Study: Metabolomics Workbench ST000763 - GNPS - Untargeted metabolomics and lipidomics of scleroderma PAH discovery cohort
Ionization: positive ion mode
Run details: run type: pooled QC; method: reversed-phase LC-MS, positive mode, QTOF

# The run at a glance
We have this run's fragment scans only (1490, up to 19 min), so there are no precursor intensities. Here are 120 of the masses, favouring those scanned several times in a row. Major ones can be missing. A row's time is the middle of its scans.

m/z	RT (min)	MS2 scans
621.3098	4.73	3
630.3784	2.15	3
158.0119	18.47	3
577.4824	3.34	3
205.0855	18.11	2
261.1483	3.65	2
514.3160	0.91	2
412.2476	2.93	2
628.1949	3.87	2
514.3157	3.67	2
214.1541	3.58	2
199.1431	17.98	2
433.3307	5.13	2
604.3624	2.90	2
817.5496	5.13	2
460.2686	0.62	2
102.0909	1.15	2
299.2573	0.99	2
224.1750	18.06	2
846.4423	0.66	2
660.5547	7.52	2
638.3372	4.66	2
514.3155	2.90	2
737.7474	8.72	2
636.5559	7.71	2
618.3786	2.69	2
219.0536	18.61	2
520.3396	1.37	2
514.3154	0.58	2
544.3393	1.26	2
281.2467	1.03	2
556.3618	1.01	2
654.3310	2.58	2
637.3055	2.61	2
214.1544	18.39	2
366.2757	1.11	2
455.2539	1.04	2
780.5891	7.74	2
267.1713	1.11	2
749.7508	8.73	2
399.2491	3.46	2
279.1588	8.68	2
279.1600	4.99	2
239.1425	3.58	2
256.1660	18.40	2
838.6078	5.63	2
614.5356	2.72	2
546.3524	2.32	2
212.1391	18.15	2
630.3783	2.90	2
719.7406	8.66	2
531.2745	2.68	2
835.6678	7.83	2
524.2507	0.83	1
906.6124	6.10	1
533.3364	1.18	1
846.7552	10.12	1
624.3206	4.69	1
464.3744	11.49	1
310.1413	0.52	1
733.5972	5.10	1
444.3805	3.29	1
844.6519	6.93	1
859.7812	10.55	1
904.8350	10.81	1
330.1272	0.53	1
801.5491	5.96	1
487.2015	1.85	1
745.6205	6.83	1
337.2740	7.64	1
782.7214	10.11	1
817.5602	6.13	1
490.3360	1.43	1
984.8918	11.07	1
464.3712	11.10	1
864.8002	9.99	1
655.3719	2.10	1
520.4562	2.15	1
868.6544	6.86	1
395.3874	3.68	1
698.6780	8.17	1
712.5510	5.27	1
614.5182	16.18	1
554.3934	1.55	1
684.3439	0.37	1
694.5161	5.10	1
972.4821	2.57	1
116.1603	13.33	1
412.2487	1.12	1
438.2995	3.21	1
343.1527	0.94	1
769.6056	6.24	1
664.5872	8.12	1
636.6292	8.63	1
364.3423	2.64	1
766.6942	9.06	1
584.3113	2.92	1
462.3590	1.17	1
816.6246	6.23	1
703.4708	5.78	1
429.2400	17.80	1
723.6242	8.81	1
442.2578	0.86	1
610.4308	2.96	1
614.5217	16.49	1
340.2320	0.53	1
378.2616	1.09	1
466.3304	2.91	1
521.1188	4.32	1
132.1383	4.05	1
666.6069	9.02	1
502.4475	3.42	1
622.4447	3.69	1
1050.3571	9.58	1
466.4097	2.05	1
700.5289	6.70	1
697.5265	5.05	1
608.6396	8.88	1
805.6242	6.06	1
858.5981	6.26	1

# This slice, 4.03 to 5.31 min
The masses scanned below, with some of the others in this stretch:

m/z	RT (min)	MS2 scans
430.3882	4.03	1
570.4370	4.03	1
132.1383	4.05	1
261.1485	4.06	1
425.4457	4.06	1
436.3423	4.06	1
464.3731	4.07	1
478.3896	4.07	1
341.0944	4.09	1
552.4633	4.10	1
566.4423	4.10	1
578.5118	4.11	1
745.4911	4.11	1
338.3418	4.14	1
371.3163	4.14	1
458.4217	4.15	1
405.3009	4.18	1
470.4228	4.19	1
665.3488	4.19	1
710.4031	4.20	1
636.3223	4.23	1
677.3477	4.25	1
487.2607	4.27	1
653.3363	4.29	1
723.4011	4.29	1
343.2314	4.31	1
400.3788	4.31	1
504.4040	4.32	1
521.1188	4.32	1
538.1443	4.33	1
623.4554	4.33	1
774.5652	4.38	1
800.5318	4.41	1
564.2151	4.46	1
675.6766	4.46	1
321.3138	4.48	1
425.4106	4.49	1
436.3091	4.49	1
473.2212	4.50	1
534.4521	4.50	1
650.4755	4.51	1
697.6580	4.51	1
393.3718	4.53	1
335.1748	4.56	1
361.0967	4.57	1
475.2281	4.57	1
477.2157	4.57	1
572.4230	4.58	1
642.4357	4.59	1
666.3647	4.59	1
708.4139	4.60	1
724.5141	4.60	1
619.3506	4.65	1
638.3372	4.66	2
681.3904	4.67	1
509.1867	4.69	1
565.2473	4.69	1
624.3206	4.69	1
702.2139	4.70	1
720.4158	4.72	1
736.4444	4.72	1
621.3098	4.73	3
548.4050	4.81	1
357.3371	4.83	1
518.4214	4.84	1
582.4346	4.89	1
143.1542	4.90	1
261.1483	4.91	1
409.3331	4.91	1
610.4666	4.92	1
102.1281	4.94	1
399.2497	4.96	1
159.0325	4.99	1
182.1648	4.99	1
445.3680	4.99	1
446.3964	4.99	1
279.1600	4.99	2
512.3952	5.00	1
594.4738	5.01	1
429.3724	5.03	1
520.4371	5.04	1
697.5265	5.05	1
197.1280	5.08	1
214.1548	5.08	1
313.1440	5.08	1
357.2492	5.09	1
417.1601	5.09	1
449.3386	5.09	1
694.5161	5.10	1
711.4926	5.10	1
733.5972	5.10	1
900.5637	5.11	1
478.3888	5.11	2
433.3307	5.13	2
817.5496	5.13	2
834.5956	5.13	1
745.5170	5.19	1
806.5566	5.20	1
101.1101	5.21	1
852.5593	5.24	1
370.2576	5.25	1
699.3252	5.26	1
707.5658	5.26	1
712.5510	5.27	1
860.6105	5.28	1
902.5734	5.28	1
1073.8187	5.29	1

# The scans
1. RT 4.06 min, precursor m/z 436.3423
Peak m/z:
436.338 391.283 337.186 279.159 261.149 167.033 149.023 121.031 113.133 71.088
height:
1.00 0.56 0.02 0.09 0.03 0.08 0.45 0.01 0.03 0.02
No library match. No confident formula. Precursor loses C2H7N to 391.283. By mass alone: 113.133 C8H17+.

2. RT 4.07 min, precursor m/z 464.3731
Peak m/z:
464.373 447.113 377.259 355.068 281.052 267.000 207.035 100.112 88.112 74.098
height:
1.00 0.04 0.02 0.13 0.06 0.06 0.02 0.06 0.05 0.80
Ion formula probably C28H50NO4+. This scan alone may not settle the call.

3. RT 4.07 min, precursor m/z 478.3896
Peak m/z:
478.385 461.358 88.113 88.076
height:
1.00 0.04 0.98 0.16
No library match. Tentative formulas, best first: C29H52NO4+, score 0.61. Assuming C29H52NO4+: peaks explained: 88.113 C5H14N+, 88.076 C4H10NO+.

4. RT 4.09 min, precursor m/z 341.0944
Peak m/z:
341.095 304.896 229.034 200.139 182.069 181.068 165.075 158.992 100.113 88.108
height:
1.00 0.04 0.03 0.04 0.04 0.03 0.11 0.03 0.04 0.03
Likely formula C19H17O4P ([M+H]+, ion C19H18O4P+).

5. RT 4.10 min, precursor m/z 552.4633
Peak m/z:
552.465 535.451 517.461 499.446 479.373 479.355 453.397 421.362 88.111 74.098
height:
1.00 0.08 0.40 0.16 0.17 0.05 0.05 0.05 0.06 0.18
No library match. No confident formula. By mass alone: 88.111 C5H14N+, 74.098 C4H12N+.

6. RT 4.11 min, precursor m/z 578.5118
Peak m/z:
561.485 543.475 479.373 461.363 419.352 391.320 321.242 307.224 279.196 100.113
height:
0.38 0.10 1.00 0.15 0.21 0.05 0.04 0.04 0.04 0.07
Ion formula probably C36H68NO4+. This scan alone may not settle the call.

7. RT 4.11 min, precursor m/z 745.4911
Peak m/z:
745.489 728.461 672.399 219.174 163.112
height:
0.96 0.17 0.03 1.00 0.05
Tentatively CC(C)(C)c1cc(Cn2c(=O)n(Cc3cc(C(C)(C)C)c(O)c(C(C)(C)C)c3)c(=O)n(Cc3cc(C(C)(C)C)c(O)c(C(C)(C)C)c3)c2=O)ccc1O (C44H61N3O6, [M+NH4]+). Estimated probability 0.67.
Peak assignments: 745.489 C44H65N4O6+ precursor | 728.461 C44H62N3O6+ loss of NH3 | 219.174 C15H23O+ | 163.112 C11H15O+
Candidates for C44H61N3O6 [M+NH4]+, with the chance of each: 0.67 CC(C)(C)c1cc(Cn2c(=O)n(Cc3cc(C(C)(C)C)c(O)c(C(C)(C)C)c3)c(=O)n(Cc3cc(C(C)(C)C)c(O)c(C(C)(C)C)c3)c2=O)ccc1O | 0.33 not listed

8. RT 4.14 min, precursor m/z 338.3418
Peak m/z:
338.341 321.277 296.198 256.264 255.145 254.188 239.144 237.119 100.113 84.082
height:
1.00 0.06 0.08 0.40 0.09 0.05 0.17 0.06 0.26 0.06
Likely formula C22H43NO ([M+H]+, ion C22H44NO+). Estimated probability 0.76.
Peak assignments: 338.341 C22H44NO+ precursor | 256.264 C16H34NO+ loss of C6H10 | 100.113 C6H14N+ | 84.082 C5H10N+
Candidates for C22H43NO [M+H]+, with the chance of each: 0.21 N-cyclohexylhexadecanamide, CCCCCCCCCCCCCCCC(=O)NC1CCCCC1 | 0.79 not listed

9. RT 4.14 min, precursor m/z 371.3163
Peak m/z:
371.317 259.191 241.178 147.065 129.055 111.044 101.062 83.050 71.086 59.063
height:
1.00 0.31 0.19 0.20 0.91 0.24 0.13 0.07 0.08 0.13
Likely formula C22H42O4 ([M+H]+, ion C22H43O4+). This scan alone may not settle the call. Estimated probability 0.92.
Peak assignments: 371.317 C22H43O4+ precursor | 259.191 C14H27O4+ | 147.065 C6H11O4+ | 129.055 C6H9O3+ | 111.044 C6H7O2+ | 83.050 C5H7O+ | 71.086 C5H11+

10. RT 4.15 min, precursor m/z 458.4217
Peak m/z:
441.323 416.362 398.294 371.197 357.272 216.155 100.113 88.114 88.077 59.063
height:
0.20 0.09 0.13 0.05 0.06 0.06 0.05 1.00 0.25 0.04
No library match. No confident formula. By mass alone: 100.113 C6H14N+, 88.077 C4H10NO+.

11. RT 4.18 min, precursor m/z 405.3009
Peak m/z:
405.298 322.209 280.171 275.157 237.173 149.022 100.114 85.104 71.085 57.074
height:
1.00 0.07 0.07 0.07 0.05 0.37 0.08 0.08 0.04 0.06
Ion formula C25H41O4+; adduct and structure open.

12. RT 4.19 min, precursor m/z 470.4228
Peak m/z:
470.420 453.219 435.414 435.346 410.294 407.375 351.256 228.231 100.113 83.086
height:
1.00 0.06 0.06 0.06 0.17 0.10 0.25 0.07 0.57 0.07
Ion formula C28H56NO4+; adduct and structure open. This scan alone may not settle the call.

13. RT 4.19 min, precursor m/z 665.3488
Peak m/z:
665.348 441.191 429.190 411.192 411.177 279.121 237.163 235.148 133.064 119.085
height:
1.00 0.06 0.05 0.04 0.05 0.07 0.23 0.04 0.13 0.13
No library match. No confident formula. By mass alone: 119.085 C9H11+.

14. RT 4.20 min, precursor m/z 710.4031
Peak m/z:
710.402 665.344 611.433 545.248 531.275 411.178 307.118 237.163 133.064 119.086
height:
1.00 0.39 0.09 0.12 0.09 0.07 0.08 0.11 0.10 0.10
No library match. No confident formula. Precursor loses C2H7N to 665.344. By mass alone: 119.086 C9H11+.

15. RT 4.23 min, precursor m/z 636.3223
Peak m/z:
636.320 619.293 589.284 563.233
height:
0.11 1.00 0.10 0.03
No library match. Tentative formulas, best first: C42H42N3O3+, score 0.12. Precursor loses NH3 to 619.293.

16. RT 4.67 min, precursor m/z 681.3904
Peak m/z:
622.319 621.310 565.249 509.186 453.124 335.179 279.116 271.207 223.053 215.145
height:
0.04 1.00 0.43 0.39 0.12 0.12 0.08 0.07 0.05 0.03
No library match. Tentative formulas, best first: C43H57N2OS2+, score 0.26.

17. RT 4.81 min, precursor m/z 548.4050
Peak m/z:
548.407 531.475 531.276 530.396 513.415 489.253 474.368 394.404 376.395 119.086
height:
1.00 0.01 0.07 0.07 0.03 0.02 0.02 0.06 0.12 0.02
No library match. No confident formula. Precursor loses H2O to 530.396. By mass alone: 119.086 C9H11+.

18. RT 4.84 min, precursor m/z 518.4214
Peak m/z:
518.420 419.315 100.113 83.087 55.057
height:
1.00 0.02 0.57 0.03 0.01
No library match. Tentative formulas, best first: C32H56NO4+, score 0.74. Assuming C32H56NO4+: fragment formulas: 100.113 C6H14N+, 83.087 C6H11+.

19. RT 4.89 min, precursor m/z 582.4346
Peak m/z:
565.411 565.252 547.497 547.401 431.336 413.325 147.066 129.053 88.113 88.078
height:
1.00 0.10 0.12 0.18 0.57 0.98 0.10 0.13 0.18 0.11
Ion formula probably C33H60NO7+. Estimated probability 0.64.
Peak assignments: 565.411 C33H57O7+ loss of NH3 | 547.401 C33H55O6+ loss of H2O + NH3 | 431.336 C24H47O6+ | 413.325 C24H45O5+ | 147.066 C6H11O4+

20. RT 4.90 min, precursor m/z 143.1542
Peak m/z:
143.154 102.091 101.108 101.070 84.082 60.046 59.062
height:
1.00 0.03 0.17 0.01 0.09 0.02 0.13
Likely formula C8H18N2 ([M+H]+, ion C8H19N2+). Estimated probability 0.87.
Peak assignments: 143.154 C8H19N2+ precursor | 101.108 C5H13N2+ loss of C3H6 | 84.082 C5H10N+ loss of C3H9N
Candidates for C8H18N2 [M+H]+, with the chance of each: 0.06 N,N'-di(propan-2-yl)ethene-1,2-diamine, CC(C)NC=CNC(C)C | 0.06 N,N'-di(propan-2-yl)ethanimidamide, CC(=NC(C)C)NC(C)C | 0.88 not listed

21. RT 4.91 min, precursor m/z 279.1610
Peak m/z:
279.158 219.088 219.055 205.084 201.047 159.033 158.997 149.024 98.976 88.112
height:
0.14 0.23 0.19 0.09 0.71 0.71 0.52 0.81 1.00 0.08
Ion formula probably C16H23O4+. May be an in-source fragment. Some main peaks are unassigned, so the spectrum may be mixed.

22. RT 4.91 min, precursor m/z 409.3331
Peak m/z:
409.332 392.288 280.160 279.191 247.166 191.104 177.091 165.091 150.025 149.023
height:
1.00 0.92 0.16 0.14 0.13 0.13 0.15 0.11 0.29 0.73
Ion formula probably C25H45O4+. This scan alone may not settle the call.

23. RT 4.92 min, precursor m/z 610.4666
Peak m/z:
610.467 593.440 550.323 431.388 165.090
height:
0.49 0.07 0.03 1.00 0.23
[M+NH4]+ of C35H60O7; a weak lead is Cc1c(C)c2c(c(C)c1OC1OC(CO)C(O)C(O)C1O)CCC(C)(CCCC(C)CCCC(C)CCCC(C)C)O2 or something close to it. Estimated probability 0.68. Likely class: Prenol lipids.
Peak assignments: 610.467 C35H64NO7+ precursor | 593.440 C35H61O7+ loss of NH3 | 431.388 C29H51O2+ | 165.090 C10H13O2+

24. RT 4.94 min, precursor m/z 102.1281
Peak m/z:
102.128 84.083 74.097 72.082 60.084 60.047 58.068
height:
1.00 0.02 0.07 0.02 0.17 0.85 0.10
Ion formula probably C6H16N+.

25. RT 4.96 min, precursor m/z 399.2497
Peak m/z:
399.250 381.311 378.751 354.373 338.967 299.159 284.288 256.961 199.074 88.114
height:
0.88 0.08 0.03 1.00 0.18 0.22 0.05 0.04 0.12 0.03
Ion formula probably C18H40O7P+.

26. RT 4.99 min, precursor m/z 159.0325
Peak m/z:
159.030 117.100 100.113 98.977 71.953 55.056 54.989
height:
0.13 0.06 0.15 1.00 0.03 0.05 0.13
Reads as inorganic or metal-containing ion. Estimated probability 0.80.

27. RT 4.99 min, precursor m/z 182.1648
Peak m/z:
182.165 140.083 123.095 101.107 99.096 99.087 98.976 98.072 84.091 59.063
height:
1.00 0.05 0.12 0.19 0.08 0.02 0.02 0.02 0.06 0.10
Ion formula probably C10H20N3+. This scan alone may not settle the call.

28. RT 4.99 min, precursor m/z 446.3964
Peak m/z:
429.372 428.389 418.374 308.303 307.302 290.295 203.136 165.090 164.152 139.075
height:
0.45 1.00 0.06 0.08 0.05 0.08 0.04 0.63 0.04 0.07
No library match. Tentative formulas, best first: C29H52NO2+, score 0.78; C27H53NNaO2+, score 0.09. If right, neutral C29H51NO2, [M+H]+. Assuming C29H52NO2+: assigned product ions: 429.372 C29H49O2+, 428.389 C29H50NO+, 307.302 C21H39O+, 165.090 C10H13O2+, 139.075 C8H11O2+. Precursor loses NH3 to 429.372.

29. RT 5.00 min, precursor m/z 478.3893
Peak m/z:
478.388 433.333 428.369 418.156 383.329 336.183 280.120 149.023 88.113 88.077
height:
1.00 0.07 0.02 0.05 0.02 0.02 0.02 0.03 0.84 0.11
Ion formula probably C29H52NO4+. This scan alone may not settle the call.

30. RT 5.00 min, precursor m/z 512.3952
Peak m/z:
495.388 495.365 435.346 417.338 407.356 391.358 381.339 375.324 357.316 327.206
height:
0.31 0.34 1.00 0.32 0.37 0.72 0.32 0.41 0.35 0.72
Ion formula C29H54NO6+; adduct and structure open. This scan alone may not settle the call. Estimated probability 0.95.
Peak assignments: 435.346 C27H47O4+ loss of C2H7NO2 | 417.338 C27H45O3+ | 391.358 C26H47O2+ | 381.339 C24H45O3+ | 375.324 C25H43O2+ | 327.206 C17H29NO5+•

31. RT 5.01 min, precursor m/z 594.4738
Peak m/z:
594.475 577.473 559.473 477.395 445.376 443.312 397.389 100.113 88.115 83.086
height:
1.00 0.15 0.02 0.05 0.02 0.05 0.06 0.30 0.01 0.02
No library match. Tentative formulas, best first: C35H64NO6+, score 0.63. Assuming C35H64NO6+: fragments: 477.395 C30H53O4+, 83.086 C6H11+.

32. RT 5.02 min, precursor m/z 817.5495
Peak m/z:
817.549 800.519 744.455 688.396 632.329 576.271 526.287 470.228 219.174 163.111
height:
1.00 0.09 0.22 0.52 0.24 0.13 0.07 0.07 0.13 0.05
Ion formula probably C48H73N4O7+. This scan alone may not settle the call. Estimated probability 0.67.
Peak assignments: 817.549 C48H73N4O7+ precursor | 800.519 C48H70N3O7+ loss of NH3 | 744.455 C44H62N3O7+ loss of C4H11N | 688.396 C40H54N3O7+ | 576.271 C32H38N3O7+ | 470.228 C25H32N3O6+ | 219.174 C15H23O+ | 163.111 C11H15O+

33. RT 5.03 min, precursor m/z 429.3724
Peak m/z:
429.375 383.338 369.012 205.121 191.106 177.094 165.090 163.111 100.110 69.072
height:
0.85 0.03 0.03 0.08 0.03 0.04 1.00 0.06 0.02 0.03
Ion formula C29H49O2+; adduct and structure open. This scan alone may not settle the call. Estimated probability 0.96.
Peak assignments: 429.375 C29H49O2+ precursor | 165.090 C10H13O2+ | 163.111 C11H15O+

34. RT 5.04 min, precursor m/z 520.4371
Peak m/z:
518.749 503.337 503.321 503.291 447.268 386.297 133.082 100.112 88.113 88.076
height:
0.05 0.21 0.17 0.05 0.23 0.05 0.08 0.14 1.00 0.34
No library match. Tentative formulas, best first: C32H58NO4+, score 0.31. By mass alone: 100.112 C6H14N+, 88.113 C5H14N+, 88.076 C4H10NO+.

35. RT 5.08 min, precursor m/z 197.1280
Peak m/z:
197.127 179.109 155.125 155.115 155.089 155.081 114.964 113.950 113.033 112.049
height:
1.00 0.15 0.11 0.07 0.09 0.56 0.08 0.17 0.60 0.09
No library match. No confident formula. Precursor loses C3H6 to 155.081.

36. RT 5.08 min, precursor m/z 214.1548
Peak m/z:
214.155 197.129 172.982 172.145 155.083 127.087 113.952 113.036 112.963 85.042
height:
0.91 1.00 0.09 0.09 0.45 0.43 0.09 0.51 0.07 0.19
Likely formula C10H19N3O2 ([M+H]+, ion C10H20N3O2+). This scan alone may not settle the call. Estimated probability 0.75.
Peak assignments: 214.155 C10H20N3O2+ precursor | 197.129 C10H17N2O2+ loss of NH3 | 172.145 C8H18N3O+ loss of C2H2O | 155.083 C7H11N2O2+ loss of C3H9N | 127.087 C6H11N2O+ loss of C4H9NO

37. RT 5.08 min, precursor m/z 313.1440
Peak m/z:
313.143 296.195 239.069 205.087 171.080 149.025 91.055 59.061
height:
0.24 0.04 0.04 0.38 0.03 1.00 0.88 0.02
[M+H]+ of C19H20O4; probably Benzyl butyl phthalate, CCCCOC(=O)c1ccccc1C(=O)OCc1ccccc1 or a near isomer. Estimated probability 0.81.
Peak assignments: 313.143 C19H21O4+ precursor | 205.087 C12H13O3+ | 149.025 C8H5O3+ | 91.055 C7H7+
Candidates for C19H20O4 [M+H]+, with the chance of each: 0.45 Benzyl butyl phthalate, CCCCOC(=O)c1ccccc1C(=O)OCc1ccccc1 | 0.55 not listed

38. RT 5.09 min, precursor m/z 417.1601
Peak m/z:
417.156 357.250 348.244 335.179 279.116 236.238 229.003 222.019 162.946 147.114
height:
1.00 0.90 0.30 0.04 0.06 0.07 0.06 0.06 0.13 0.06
Ion formula probably C19H31O6P2+. Some main peaks are unassigned, so the spectrum may be mixed.

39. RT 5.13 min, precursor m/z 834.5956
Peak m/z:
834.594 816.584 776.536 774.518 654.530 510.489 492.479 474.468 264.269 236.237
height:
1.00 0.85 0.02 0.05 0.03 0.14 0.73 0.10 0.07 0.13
Tentatively the lipid Hex2Cer 32:1;O2 (C44H83NO13, [M+H]+). Estimated probability 0.57.
Peak assignments: 834.594 C44H84NO13+ precursor | 816.584 C44H82NO12+ loss of H2O | 654.530 C38H72NO7+ | 510.489 C32H64NO3+ | 492.479 C32H62NO2+ | 474.468 C32H60NO+ | 264.269 C18H34N+ | 236.237 C16H30N+

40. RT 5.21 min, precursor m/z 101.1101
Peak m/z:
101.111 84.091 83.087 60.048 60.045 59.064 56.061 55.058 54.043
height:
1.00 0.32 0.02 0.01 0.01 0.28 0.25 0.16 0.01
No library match. No confident formula. Precursor loses C3H6 to 59.064.

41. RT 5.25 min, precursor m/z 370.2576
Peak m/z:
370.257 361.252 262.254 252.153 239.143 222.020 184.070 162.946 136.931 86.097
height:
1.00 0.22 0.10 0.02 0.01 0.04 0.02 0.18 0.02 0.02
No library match. No confident formula. By mass alone: 86.097 C5H12N+.

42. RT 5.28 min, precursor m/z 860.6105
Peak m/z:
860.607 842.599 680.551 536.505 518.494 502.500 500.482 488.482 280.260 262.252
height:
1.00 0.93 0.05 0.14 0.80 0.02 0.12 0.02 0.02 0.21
Tentatively the lipid Hex2Cer 34:2;O2 (C46H85NO13, [M+H]+). Estimated probability 0.82.
Peak assignments: 860.607 C46H86NO13+ precursor | 842.599 C46H84NO12+ loss of H2O | 680.551 C40H74NO7+ | 536.505 C34H66NO3+ | 518.494 C34H64NO2+ | 500.482 C34H62NO+ | 262.252 C18H32N+

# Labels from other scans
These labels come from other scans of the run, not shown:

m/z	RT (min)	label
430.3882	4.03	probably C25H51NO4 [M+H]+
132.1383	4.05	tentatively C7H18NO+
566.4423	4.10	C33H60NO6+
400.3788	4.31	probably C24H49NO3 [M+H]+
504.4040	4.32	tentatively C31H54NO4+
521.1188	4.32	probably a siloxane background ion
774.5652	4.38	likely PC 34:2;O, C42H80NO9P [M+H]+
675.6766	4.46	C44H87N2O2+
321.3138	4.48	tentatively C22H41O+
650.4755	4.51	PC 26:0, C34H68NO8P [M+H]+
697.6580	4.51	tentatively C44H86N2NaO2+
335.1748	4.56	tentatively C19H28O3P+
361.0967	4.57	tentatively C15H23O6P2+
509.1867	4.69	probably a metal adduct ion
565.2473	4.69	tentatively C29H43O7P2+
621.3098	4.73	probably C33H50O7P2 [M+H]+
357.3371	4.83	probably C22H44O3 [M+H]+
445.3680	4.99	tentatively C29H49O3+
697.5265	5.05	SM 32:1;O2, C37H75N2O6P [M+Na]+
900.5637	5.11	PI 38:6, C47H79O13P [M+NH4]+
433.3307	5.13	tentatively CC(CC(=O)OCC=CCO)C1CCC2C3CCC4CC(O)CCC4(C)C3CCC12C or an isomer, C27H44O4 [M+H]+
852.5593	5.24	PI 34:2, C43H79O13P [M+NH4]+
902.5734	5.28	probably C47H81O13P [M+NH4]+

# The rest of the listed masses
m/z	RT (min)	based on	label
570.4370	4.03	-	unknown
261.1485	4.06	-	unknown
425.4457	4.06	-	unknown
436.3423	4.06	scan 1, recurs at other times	unknown (perhaps background, or a peak's tail)
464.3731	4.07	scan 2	tentatively C28H50NO4+
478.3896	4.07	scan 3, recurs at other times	unknown (perhaps background, or a peak's tail)
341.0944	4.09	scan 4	probably C19H17O4P [M+H]+
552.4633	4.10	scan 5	unknown
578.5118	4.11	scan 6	tentatively C36H68NO4+
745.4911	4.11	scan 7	tentatively CC(C)(C)c1cc(Cn2c(=O)n(Cc3cc(C(C)(C)C)c(O)c(C(C)(C)C)c3)c(=O)n(Cc3cc(C(C)(C)C)c(O)c(C(C)(C)C)c3)c2=O)ccc1O, C44H61N3O6 [M+NH4]+, usually a lab contaminant
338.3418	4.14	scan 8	probably C22H43NO [M+H]+
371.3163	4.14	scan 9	probably C22H42O4 [M+H]+
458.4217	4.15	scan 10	unknown
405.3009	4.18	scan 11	probably C25H41O4+
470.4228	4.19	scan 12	probably C28H56NO4+
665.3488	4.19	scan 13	unknown
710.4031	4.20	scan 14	unknown
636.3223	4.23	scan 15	unknown
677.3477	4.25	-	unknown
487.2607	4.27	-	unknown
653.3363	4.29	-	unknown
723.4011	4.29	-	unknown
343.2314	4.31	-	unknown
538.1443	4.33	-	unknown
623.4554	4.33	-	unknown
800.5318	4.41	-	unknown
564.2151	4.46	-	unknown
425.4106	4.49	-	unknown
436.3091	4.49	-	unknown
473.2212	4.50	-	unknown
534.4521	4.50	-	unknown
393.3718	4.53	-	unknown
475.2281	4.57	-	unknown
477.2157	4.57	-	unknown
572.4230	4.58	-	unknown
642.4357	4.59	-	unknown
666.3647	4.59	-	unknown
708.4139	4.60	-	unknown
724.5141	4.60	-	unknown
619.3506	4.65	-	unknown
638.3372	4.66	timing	probably [M+NH4]+ of the molecule that gives 621.3098 (C33H50O7P2)
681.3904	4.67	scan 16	unknown
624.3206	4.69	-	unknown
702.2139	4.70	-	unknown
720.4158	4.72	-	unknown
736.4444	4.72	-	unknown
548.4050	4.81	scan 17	unknown
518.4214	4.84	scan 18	unknown
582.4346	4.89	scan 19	tentatively C33H60NO7+
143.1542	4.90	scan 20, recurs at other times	probably C8H18N2 [M+H]+ (perhaps background, or a peak's tail)
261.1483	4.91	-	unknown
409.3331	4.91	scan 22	tentatively C25H45O4+
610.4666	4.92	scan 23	tentatively Cc1c(C)c2c(c(C)c1OC1OC(CO)C(O)C(O)C1O)CCC(C)(CCCC(C)CCCC(C)CCCC(C)C)O2 or an isomer, C35H60O7 [M+NH4]+
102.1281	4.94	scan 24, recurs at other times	tentatively C6H16N+ (perhaps background, or a peak's tail)
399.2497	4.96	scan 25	tentatively C18H40O7P+
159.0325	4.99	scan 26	probably an inorganic or metal-containing ion
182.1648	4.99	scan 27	tentatively C10H20N3+
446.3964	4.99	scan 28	unknown
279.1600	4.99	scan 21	tentatively C16H23O4+ (the spectrum may be mixed)
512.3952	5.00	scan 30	probably C29H54NO6+
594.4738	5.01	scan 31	unknown
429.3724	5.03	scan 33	probably C29H49O2+
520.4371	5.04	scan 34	unknown
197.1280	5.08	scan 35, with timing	probably [M+H-NH3]+ of the molecule that gives 214.1548 (C10H19N3O2)
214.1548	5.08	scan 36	probably C10H19N3O2 [M+H]+
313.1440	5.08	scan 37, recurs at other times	likely Benzyl butyl phthalate or an isomer, C19H20O4 [M+H]+, usually a lab contaminant (perhaps background, or a peak's tail)
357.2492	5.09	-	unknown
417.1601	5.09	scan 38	tentatively C19H31O6P2+ (the spectrum may be mixed)
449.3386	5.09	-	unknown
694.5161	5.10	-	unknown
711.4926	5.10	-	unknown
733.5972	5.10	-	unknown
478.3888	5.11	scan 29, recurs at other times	tentatively C29H52NO4+ (perhaps background, or a peak's tail)
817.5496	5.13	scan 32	tentatively C48H73N4O7+
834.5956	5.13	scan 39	tentatively Hex2Cer 32:1;O2, C44H83NO13 [M+H]+
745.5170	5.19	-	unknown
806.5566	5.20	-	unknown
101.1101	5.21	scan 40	unknown
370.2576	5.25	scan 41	unknown
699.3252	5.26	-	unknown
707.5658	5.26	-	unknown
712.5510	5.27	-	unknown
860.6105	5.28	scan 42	tentatively Hex2Cer 34:2;O2, C46H85NO13 [M+H]+
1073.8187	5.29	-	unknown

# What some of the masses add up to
- At 4.73 min, 2 masses probably come from one molecule, C33H50O7P2: 621.3098 [M+H]+ and 638.3372 [M+NH4]+.
- At 5.08 min, 2 masses probably come from one molecule, C10H19N3O2: 214.1548 [M+H]+ and 197.1280 [M+H-NH3]+.